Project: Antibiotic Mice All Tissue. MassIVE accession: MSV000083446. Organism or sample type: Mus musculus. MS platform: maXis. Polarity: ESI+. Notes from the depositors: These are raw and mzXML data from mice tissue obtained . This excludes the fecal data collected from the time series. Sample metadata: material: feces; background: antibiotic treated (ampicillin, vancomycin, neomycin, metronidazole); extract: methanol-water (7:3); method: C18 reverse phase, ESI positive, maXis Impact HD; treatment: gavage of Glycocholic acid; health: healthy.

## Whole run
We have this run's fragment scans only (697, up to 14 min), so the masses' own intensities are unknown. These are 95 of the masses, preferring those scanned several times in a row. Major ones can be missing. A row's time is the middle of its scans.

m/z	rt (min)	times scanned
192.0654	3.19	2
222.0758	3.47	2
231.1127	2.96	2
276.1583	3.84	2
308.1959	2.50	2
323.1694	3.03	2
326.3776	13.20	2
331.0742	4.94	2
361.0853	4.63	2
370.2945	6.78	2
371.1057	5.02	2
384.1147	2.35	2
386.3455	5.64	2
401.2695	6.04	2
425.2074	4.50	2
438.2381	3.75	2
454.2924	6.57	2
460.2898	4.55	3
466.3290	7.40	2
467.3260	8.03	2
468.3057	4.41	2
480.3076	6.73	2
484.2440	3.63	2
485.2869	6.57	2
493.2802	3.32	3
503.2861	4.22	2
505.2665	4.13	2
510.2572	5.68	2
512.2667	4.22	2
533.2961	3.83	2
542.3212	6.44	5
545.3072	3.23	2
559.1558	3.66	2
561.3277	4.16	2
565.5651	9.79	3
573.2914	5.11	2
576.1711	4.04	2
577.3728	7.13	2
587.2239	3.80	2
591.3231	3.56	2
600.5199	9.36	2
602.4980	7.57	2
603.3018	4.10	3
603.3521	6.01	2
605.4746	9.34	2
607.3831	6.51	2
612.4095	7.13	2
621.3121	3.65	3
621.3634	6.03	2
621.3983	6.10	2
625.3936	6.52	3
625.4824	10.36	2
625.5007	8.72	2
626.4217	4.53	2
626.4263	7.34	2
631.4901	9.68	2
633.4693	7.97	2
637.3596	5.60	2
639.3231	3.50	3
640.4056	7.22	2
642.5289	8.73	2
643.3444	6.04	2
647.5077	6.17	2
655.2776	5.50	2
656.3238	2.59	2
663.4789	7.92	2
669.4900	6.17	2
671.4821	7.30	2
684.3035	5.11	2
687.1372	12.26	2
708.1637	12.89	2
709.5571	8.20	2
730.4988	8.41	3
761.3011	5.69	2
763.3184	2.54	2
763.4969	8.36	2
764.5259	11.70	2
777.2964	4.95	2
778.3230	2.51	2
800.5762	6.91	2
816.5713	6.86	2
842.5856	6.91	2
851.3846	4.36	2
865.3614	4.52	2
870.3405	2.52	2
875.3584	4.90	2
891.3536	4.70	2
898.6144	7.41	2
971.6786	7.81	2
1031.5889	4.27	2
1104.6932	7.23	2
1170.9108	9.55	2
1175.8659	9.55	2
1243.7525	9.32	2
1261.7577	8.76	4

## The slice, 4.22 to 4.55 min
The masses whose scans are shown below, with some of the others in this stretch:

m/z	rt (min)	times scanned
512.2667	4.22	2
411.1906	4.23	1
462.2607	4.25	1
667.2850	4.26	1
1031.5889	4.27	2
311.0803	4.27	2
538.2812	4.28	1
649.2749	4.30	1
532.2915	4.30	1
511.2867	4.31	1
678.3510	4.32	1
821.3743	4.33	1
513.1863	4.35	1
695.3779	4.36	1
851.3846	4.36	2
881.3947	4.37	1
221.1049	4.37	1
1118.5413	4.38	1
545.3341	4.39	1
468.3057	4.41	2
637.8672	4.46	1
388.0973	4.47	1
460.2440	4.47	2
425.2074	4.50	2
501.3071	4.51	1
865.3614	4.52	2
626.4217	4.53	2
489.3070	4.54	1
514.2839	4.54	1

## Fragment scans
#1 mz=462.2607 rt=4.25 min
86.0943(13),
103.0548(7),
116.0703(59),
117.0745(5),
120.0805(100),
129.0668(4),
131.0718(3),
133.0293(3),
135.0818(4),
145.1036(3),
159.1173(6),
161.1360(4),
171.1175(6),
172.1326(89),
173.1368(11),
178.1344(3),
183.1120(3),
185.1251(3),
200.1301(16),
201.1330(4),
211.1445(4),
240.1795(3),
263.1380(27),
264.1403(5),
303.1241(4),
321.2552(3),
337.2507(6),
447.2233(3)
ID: Ion formula probably C24H36N3O6+.
Peak formulas, by exact mass: 103.0548 C8H7+; 116.0703 C5H10NO2+; 120.0805 C8H10N+; 159.1173 C12H15+; 171.1175 C13H15+; 172.1326 C9H18NO2+; 200.1301 C13H16N2+•; 263.1380 C14H19N2O3+ loss of C10H17NO3

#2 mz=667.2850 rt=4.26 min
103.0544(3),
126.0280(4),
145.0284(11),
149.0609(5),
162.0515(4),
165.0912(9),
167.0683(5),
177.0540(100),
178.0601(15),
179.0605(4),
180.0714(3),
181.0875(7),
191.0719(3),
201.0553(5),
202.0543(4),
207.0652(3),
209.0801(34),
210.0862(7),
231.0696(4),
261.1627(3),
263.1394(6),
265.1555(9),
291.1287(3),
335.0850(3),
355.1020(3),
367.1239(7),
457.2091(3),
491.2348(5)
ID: Ion formula probably C35H43N2O11+.
Peak formulas, by exact mass: 145.0284 C9H5O2+; 165.0912 C10H13O2+; 177.0540 C10H9O3+; 201.0553 C12H9O3+; 209.0801 C11H13O4+; 263.1394 C14H19N2O3+; 265.1555 C14H21N2O3+; 367.1239 C14H23O11+

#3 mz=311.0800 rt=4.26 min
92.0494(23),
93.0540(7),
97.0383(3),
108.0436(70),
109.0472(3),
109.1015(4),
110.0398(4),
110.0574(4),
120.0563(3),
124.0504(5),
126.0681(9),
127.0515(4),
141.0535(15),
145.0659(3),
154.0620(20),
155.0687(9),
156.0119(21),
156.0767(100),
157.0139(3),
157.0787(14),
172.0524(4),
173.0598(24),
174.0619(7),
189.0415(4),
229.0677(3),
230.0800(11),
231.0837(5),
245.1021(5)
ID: [M+H]+ of C12H14N4O4S, probably Sulfadimethoxine, COc1cc(NS(=O)(=O)c2ccc(N)cc2)nc(OC)n1.
Peak formulas, by exact mass: 92.0494 C6H6N+ (*c1ccc(N)cc1); 108.0436 C6H6NO+; 124.0504 C5H6N3O+ loss of C7H9NO3S; 141.0535 C7H9O3+ loss of C5H6N4OS; 154.0620 C8H10O3+•; 156.0119 C6H6NO2S+ (*S(=O)(=O)c1ccc(N)cc1); 156.0767 C6H10N3O2+ (*Nc1cc(OC)nc(OC)n1); 230.0800 C11H10N4O2+•; 245.1021 C12H13N4O2+ loss of H2O2S
Structure candidates for C12H14N4O4S [M+H]+, most likely first: Sulfadimethoxine, COc1cc(NS(=O)(=O)c2ccc(N)cc2)nc(OC)n1: 75%; sulphamoprine, COc1cc(OC)nc(NS(=O)(=O)c2ccc(N)cc2)n1: 9%; Sulfadoxine, COc1ncnc(NS(=O)(=O)c2ccc(N)cc2)c1OC: 5%; none of these: 11%

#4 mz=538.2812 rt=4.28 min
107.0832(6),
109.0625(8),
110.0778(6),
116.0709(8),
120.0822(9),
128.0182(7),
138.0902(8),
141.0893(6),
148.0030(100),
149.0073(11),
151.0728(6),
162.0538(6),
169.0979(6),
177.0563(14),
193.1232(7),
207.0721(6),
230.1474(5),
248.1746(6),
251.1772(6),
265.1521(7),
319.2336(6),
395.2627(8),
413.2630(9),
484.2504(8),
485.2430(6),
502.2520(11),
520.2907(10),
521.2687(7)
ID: Composition C26H45NNaO7S+; not identified further.
Peak formulas, by exact mass: 109.0625 C5H10NaO+; 116.0709 C5H10NO2+; 128.0182 CH6NO6+; 138.0902 C8H12NO+; 141.0893 C6H14NaO2+; 151.0728 C7H12NaO2+; 162.0538 C9H8NO2+; 177.0563 C13H7N+•

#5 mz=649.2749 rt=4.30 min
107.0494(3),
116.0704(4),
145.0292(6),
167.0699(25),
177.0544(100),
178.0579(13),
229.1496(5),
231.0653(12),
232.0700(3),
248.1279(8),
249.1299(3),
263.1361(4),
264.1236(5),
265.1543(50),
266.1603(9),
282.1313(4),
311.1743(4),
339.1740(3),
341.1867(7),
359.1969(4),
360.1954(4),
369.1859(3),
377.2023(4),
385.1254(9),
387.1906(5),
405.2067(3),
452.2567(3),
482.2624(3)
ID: Ion C35H41N2O10+, likely [M+H]+ of C35H40N2O10; structure open. A better scan would help confirm this.
Peak formulas, by exact mass: 167.0699 C9H11O3+; 177.0544 C10H9O3+; 231.0653 C13H11O4+; 248.1279 C14H18NO3+; 264.1236 C14H18NO4+; 265.1543 C14H21N2O3+; 341.1867 C20H25N2O3+; 385.1254 C16H21N2O9+; 387.1906 C21H27N2O5+

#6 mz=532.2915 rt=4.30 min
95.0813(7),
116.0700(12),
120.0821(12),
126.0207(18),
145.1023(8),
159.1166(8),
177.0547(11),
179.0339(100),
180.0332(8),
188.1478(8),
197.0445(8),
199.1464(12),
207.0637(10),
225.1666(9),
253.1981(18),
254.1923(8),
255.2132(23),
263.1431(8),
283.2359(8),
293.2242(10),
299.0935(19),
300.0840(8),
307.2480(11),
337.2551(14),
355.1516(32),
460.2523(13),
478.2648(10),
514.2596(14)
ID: Ion formula probably C26H46NO8S+. A better scan would help confirm this.
Peak formulas, by exact mass: 116.0700 C5H10NO2+; 126.0207 C2H8NO3S+; 159.1166 C12H15+; 177.0547 C10H9O3+; 179.0339 C9H7O4+; 180.0332 C5H10NO4S+; 197.0445 C9H9O5+; 207.0637 C11H11O4+; 225.1666 C14H25S+; 253.1981 C16H29S+; 254.1923 C15H28NS+; 255.2132 C16H31S+; 263.1431 C19H19O+; 299.0935 C14H19O5S+; 307.2480 C16H35O5+; 337.2551 C21H37OS+ loss of C5H9NO7; 460.2523 C26H38NO4S+; 514.2596 C26H42O8S+•
Structure candidates for C26H45NO8S [M+H]+, most likely first: CC(CCC(=O)NCCS(=O)(=O)O)C1CCC2(O)C3C(O)CC4CC(O)CC(O)C4(C)C3CCC12C: 12%; CCC12CCC(O)CC1C(O)C(O)C1C3CCC(C(C)CCC(=O)NCCS(=O)(=O)O)C3C(O)CC12: 12%; CC(CCC(=O)NCCS(=O)(=O)O)C1CCC2C3C(O)CC4C(O)C(O)CCC4(C)C3CC(O)C12C: 9%; none of these: 67%

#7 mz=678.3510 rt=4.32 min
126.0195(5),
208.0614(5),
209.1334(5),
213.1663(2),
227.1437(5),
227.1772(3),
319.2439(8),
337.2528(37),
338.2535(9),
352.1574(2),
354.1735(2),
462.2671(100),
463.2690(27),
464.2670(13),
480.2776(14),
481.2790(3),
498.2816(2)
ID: Ion C32H56NO12S+, likely [M+H]+ of C32H55NO12S; structure open. Class: Steroids and steroid derivatives.
Peak formulas, by exact mass: 227.1437 C16H19O+; 319.2439 C21H35S+; 337.2528 C24H33O+; 462.2671 C22H40NO9+; 464.2670 C22H42NO7S+
Structure candidates for C32H55NO12S [M+H]+, most likely first: CC(CCC(=O)NCCS(=O)(=O)O)C1CCC2C3C(O)CC4CC(OC5OC(CO)C(O)C(O)C5O)CCC4(C)C3CC(O)C12C: 43%; none of these: 57%

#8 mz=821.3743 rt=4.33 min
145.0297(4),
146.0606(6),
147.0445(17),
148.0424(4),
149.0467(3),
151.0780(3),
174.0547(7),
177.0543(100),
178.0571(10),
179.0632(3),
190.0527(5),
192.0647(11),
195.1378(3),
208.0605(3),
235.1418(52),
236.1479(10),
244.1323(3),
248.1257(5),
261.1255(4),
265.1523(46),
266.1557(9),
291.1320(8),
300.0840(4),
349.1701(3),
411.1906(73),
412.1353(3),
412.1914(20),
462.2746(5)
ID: Ion formula probably C46H53N4O10+.
Peak formulas, by exact mass: 146.0606 C9H8NO+; 147.0445 C9H7O2+; 174.0547 C10H8NO2+; 177.0543 C10H9O3+; 192.0647 C10H10NO3+; 291.1320 C15H19N2O4+; 411.1906 C23H27N2O5+; 462.2746 C28H36N3O3+

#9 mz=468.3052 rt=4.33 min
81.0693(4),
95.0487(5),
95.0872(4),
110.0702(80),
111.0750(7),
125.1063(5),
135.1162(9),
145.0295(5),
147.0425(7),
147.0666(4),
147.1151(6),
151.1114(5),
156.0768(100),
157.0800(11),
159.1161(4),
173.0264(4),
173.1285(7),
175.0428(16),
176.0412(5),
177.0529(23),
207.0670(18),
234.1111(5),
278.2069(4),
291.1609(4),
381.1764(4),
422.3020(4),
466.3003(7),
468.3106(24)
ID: Ion formula probably C24H42N3O6+. Class: Carboxylic acids and derivatives.
Peak formulas, by exact mass: 81.0693 C6H9+; 95.0487 C6H7O+; 110.0702 C5H8N3+; 125.1063 C7H13N2+; 135.1162 C10H15+; 151.1114 C10H15O+; 156.0768 C6H10N3O2+; 159.1161 C12H15+; 173.1285 C8H17N2O2+; 177.0529 C8H7N3O2+•; 207.0670 C14H9NO+•; 234.1111 C13H16NO3+; 278.2069 C12H28N3O4+ loss of C12H14O2; 422.3020 C23H40N3O4+ loss of CH2O2; 468.3106 C24H42N3O6+ precursor

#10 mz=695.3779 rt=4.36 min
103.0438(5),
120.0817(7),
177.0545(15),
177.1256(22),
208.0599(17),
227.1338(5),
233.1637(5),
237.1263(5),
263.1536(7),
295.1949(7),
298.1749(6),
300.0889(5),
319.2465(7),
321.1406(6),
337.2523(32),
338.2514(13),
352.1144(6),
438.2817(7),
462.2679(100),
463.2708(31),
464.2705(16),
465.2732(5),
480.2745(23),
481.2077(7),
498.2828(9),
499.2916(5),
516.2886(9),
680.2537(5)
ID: Elutes with scan 7, and the two masses fit one molecule, C32H55NO12S, as [M+H]+ there and [M+NH4]+ here. The ion is then C32H59N2O12S+.
Peak formulas, by exact mass: 177.0545 C10H9O3+; 208.0599 C10H10NO4+; 233.1637 C14H21N2O+; 263.1536 C18H19N2+; 300.0889 C13H18NO5S+; 321.1406 C20H21N2S+; 352.1144 C24H18NS+; 462.2679 C22H40NO9+; 498.2828 C29H40NO6+

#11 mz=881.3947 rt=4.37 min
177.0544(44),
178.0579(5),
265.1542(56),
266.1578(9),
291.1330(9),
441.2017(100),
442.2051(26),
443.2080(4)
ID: Composition C48H57N4O12+; not identified further.
Peak formulas, by exact mass: 177.0544 C10H9O3+; 265.1542 C14H21N2O3+; 291.1330 C15H19N2O4+; 441.2017 C24H29N2O6+

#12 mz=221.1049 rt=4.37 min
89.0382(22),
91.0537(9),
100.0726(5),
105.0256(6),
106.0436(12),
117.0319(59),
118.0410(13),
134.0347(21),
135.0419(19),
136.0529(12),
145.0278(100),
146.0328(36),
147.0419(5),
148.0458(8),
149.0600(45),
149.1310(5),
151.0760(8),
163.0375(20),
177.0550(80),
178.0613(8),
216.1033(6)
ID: Probably not a sample metabolite as such: calcium adduct ion, CaC6H19N3O3+.

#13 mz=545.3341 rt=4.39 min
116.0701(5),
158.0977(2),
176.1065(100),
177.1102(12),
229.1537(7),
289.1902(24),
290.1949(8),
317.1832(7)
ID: Ion C29H45N4O6+, likely [M+H]+ of C29H44N4O6; structure open.
Peak formulas, by exact mass: 116.0701 C5H10NO2+; 176.1065 C11H14NO+; 229.1537 C11H21N2O3+; 289.1902 C17H25N2O2+

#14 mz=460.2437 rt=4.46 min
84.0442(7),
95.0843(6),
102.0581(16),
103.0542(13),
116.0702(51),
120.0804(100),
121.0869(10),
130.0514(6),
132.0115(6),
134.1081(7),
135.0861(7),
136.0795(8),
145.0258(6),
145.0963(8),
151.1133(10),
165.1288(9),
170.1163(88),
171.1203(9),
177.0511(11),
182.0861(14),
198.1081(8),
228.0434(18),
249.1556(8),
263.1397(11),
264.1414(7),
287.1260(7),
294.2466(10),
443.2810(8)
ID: Ion formula probably C24H34N3O6+.
Peak formulas, by exact mass: 84.0442 C4H6NO+; 103.0542 C8H7+; 116.0702 C5H10NO2+; 120.0804 C8H10N+; 145.0963 C6H13N2O2+; 170.1163 C9H16NO2+; 177.0511 C5H9N2O5+; 198.1081 C5H16N3O5+; 263.1397 C14H19N2O3+ loss of C10H15NO3

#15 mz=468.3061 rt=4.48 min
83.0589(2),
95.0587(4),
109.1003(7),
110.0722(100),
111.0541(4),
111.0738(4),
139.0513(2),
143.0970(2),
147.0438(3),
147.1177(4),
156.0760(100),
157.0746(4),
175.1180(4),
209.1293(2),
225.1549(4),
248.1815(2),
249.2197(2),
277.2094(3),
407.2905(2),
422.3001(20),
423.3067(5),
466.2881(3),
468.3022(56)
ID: Precursor loses CH2O2 to 422.3001. Small ions: 156.0760 C6H10N3O2+, 109.1003 C8H13+. Formula: undetermined. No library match. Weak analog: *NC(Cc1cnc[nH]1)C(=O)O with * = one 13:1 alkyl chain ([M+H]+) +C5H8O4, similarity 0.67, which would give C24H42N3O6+.

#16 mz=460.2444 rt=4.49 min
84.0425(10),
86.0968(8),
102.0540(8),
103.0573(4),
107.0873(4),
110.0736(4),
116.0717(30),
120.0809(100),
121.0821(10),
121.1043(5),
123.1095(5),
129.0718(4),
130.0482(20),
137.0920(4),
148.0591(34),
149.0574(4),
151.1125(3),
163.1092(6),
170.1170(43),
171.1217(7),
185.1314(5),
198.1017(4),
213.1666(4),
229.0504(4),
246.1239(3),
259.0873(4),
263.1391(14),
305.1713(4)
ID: Small ions: 120.0809 C8H10N+, 102.0540 C4H8NO2+, 86.0968 C5H12N+. Formula: undetermined. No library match.

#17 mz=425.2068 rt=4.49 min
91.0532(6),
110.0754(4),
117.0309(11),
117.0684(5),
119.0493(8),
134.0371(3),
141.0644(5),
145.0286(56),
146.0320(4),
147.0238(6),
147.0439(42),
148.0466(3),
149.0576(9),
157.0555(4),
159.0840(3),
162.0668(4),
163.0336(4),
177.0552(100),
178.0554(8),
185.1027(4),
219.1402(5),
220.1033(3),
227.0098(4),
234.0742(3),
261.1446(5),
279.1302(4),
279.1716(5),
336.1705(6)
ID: Ion C24H29N2O5+, likely [M+H]+ of C24H28N2O5; structure open. Class: Cinnamic acids and derivatives.
Peak formulas, by exact mass: 91.0532 C7H7+; 119.0493 C8H7O+; 145.0286 C9H5O2+; 147.0439 C9H7O2+; 177.0552 C10H9O3+; 261.1446 C11H21N2O5+ loss of C13H8

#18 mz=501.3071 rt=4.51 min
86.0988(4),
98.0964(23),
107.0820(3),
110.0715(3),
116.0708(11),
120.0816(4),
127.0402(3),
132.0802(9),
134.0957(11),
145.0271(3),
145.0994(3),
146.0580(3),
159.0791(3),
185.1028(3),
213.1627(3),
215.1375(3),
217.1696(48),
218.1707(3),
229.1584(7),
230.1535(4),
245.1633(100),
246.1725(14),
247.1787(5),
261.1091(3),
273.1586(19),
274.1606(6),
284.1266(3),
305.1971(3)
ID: Small ions: 134.0957 C9H12N+, 132.0802 C9H10N+, 116.0708 C5H10NO2+, 98.0964 C6H12N+. Formula: undetermined. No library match.

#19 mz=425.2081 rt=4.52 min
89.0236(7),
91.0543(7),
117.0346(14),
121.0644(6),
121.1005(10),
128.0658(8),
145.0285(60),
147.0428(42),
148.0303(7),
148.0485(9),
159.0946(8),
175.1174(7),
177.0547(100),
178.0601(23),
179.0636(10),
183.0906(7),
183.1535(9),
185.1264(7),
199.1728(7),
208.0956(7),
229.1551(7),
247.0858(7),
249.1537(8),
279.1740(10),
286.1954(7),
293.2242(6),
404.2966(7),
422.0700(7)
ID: Ion C24H29N2O5+, likely [M+H]+ of C24H28N2O5; structure open. A better scan would help confirm this.
Peak formulas, by exact mass: 89.0236 C3H5O3+; 91.0543 C7H7+; 121.0644 C8H9O+; 121.1005 C9H13+; 145.0285 C9H5O2+; 147.0428 C9H7O2+; 177.0547 C10H9O3+; 183.0906 C12H11N2+; 208.0956 C11H14NO3+; 229.1551 C11H21N2O3+ loss of C13H8O2; 247.0858 C16H11N2O+ loss of C8H18O4; 279.1740 C20H23O+ loss of C4H6N2O4

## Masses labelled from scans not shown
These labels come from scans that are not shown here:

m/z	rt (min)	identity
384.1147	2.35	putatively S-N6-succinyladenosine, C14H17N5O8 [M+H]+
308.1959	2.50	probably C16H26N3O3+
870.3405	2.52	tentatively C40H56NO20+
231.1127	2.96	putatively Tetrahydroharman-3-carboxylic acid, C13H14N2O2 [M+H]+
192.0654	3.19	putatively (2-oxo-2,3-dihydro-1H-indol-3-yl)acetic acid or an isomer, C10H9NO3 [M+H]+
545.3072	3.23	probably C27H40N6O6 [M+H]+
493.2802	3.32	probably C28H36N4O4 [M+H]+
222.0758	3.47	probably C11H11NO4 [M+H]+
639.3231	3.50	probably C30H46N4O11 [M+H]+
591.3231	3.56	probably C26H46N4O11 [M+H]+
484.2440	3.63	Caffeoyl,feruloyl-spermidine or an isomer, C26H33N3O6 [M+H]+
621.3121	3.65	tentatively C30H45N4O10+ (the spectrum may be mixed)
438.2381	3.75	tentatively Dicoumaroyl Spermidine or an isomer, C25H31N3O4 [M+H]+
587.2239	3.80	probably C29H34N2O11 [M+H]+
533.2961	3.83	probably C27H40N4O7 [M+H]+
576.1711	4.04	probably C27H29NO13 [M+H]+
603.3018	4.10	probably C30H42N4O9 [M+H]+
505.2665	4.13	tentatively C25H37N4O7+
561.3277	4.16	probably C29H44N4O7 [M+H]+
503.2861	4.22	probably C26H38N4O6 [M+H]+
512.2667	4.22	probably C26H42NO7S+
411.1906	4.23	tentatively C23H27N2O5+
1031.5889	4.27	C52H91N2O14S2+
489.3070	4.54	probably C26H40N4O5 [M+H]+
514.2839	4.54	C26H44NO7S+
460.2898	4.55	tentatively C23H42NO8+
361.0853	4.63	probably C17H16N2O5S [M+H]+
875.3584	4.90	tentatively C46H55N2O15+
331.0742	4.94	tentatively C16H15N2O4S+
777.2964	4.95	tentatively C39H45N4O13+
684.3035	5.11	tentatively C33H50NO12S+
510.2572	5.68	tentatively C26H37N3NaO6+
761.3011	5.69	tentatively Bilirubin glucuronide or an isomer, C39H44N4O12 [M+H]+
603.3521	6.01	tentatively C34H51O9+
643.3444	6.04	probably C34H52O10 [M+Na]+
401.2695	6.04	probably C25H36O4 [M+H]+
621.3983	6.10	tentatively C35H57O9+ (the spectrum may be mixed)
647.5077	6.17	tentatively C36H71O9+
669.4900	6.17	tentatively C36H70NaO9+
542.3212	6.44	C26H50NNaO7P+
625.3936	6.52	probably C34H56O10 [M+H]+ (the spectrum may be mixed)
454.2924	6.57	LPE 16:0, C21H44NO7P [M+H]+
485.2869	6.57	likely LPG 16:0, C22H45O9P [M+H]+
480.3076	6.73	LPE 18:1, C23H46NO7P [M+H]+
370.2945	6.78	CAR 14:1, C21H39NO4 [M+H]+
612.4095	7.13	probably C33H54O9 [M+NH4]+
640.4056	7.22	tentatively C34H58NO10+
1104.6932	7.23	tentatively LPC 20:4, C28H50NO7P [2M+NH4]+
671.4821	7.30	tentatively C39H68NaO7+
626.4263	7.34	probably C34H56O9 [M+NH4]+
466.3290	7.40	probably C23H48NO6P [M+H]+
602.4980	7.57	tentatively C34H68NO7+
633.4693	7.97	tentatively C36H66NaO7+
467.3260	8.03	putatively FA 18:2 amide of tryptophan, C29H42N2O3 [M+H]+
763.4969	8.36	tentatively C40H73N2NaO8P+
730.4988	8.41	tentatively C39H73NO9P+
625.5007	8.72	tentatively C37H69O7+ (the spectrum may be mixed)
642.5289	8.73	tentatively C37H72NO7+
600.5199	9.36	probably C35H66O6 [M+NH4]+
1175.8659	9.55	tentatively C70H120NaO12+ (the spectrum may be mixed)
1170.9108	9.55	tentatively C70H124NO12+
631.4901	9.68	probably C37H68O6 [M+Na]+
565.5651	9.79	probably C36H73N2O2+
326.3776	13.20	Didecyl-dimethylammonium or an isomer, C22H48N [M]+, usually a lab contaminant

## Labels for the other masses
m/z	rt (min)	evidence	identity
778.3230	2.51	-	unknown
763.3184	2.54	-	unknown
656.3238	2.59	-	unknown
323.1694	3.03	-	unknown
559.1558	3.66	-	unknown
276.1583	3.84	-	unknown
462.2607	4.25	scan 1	tentatively C24H36N3O6+
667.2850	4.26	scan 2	tentatively C35H43N2O11+
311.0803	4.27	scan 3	likely Sulfadimethoxine, C12H14N4O4S [M+H]+, often an added standard
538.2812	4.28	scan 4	C26H45NNaO7S+
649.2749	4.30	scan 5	probably C35H40N2O10 [M+H]+
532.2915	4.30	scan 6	tentatively C26H46NO8S+
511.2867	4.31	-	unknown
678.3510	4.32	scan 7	probably C32H55NO12S [M+H]+
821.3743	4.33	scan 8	tentatively C46H53N4O10+
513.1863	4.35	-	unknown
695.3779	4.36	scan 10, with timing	probably [M+NH4]+ of the molecule that gives 678.3510 (C32H55NO12S)
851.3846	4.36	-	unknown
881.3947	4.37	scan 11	C48H57N4O12+
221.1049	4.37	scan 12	probably a calcium adduct ion
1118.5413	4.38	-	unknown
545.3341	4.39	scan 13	probably C29H44N4O6 [M+H]+
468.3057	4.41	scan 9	tentatively C24H42N3O6+
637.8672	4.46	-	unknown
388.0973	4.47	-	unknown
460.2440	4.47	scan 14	tentatively C24H34N3O6+
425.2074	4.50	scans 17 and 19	probably C24H28N2O5 [M+H]+
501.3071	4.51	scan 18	unknown
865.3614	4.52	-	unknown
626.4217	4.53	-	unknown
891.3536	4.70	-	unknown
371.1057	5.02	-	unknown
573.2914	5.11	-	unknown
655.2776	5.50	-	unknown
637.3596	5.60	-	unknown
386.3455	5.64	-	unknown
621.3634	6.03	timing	probably [M+H]+ of the molecule that gives 643.3444 (C34H52O10)
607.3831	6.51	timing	probably [M+H-H2O]+ of the molecule that gives 625.3936 (C34H56O10)
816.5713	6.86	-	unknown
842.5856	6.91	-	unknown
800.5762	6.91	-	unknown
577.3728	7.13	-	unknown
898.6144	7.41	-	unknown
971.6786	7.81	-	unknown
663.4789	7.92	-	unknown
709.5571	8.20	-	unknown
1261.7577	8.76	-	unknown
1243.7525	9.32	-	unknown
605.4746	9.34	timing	probably [M+Na]+ of the molecule that gives 600.5199 (C35H66O6)
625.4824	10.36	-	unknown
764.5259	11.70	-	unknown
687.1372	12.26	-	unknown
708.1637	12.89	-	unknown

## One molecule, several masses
- At 4.32 min, 2 masses probably come from one molecule, C32H55NO12S: 678.3510 [M+H]+ and 695.3779 [M+NH4]+.
- At 6.04 min, 2 masses probably come from one molecule, C34H52O10: 643.3444 [M+Na]+ and 621.3634 [M+H]+.
- At 6.52 min, 2 masses probably come from one molecule, C34H56O10: 625.3936 [M+H]+ and 607.3831 [M+H-H2O]+.
- At 9.36 min, 2 masses probably come from one molecule, C35H66O6: 600.5199 [M+NH4]+ and 605.4746 [M+Na]+.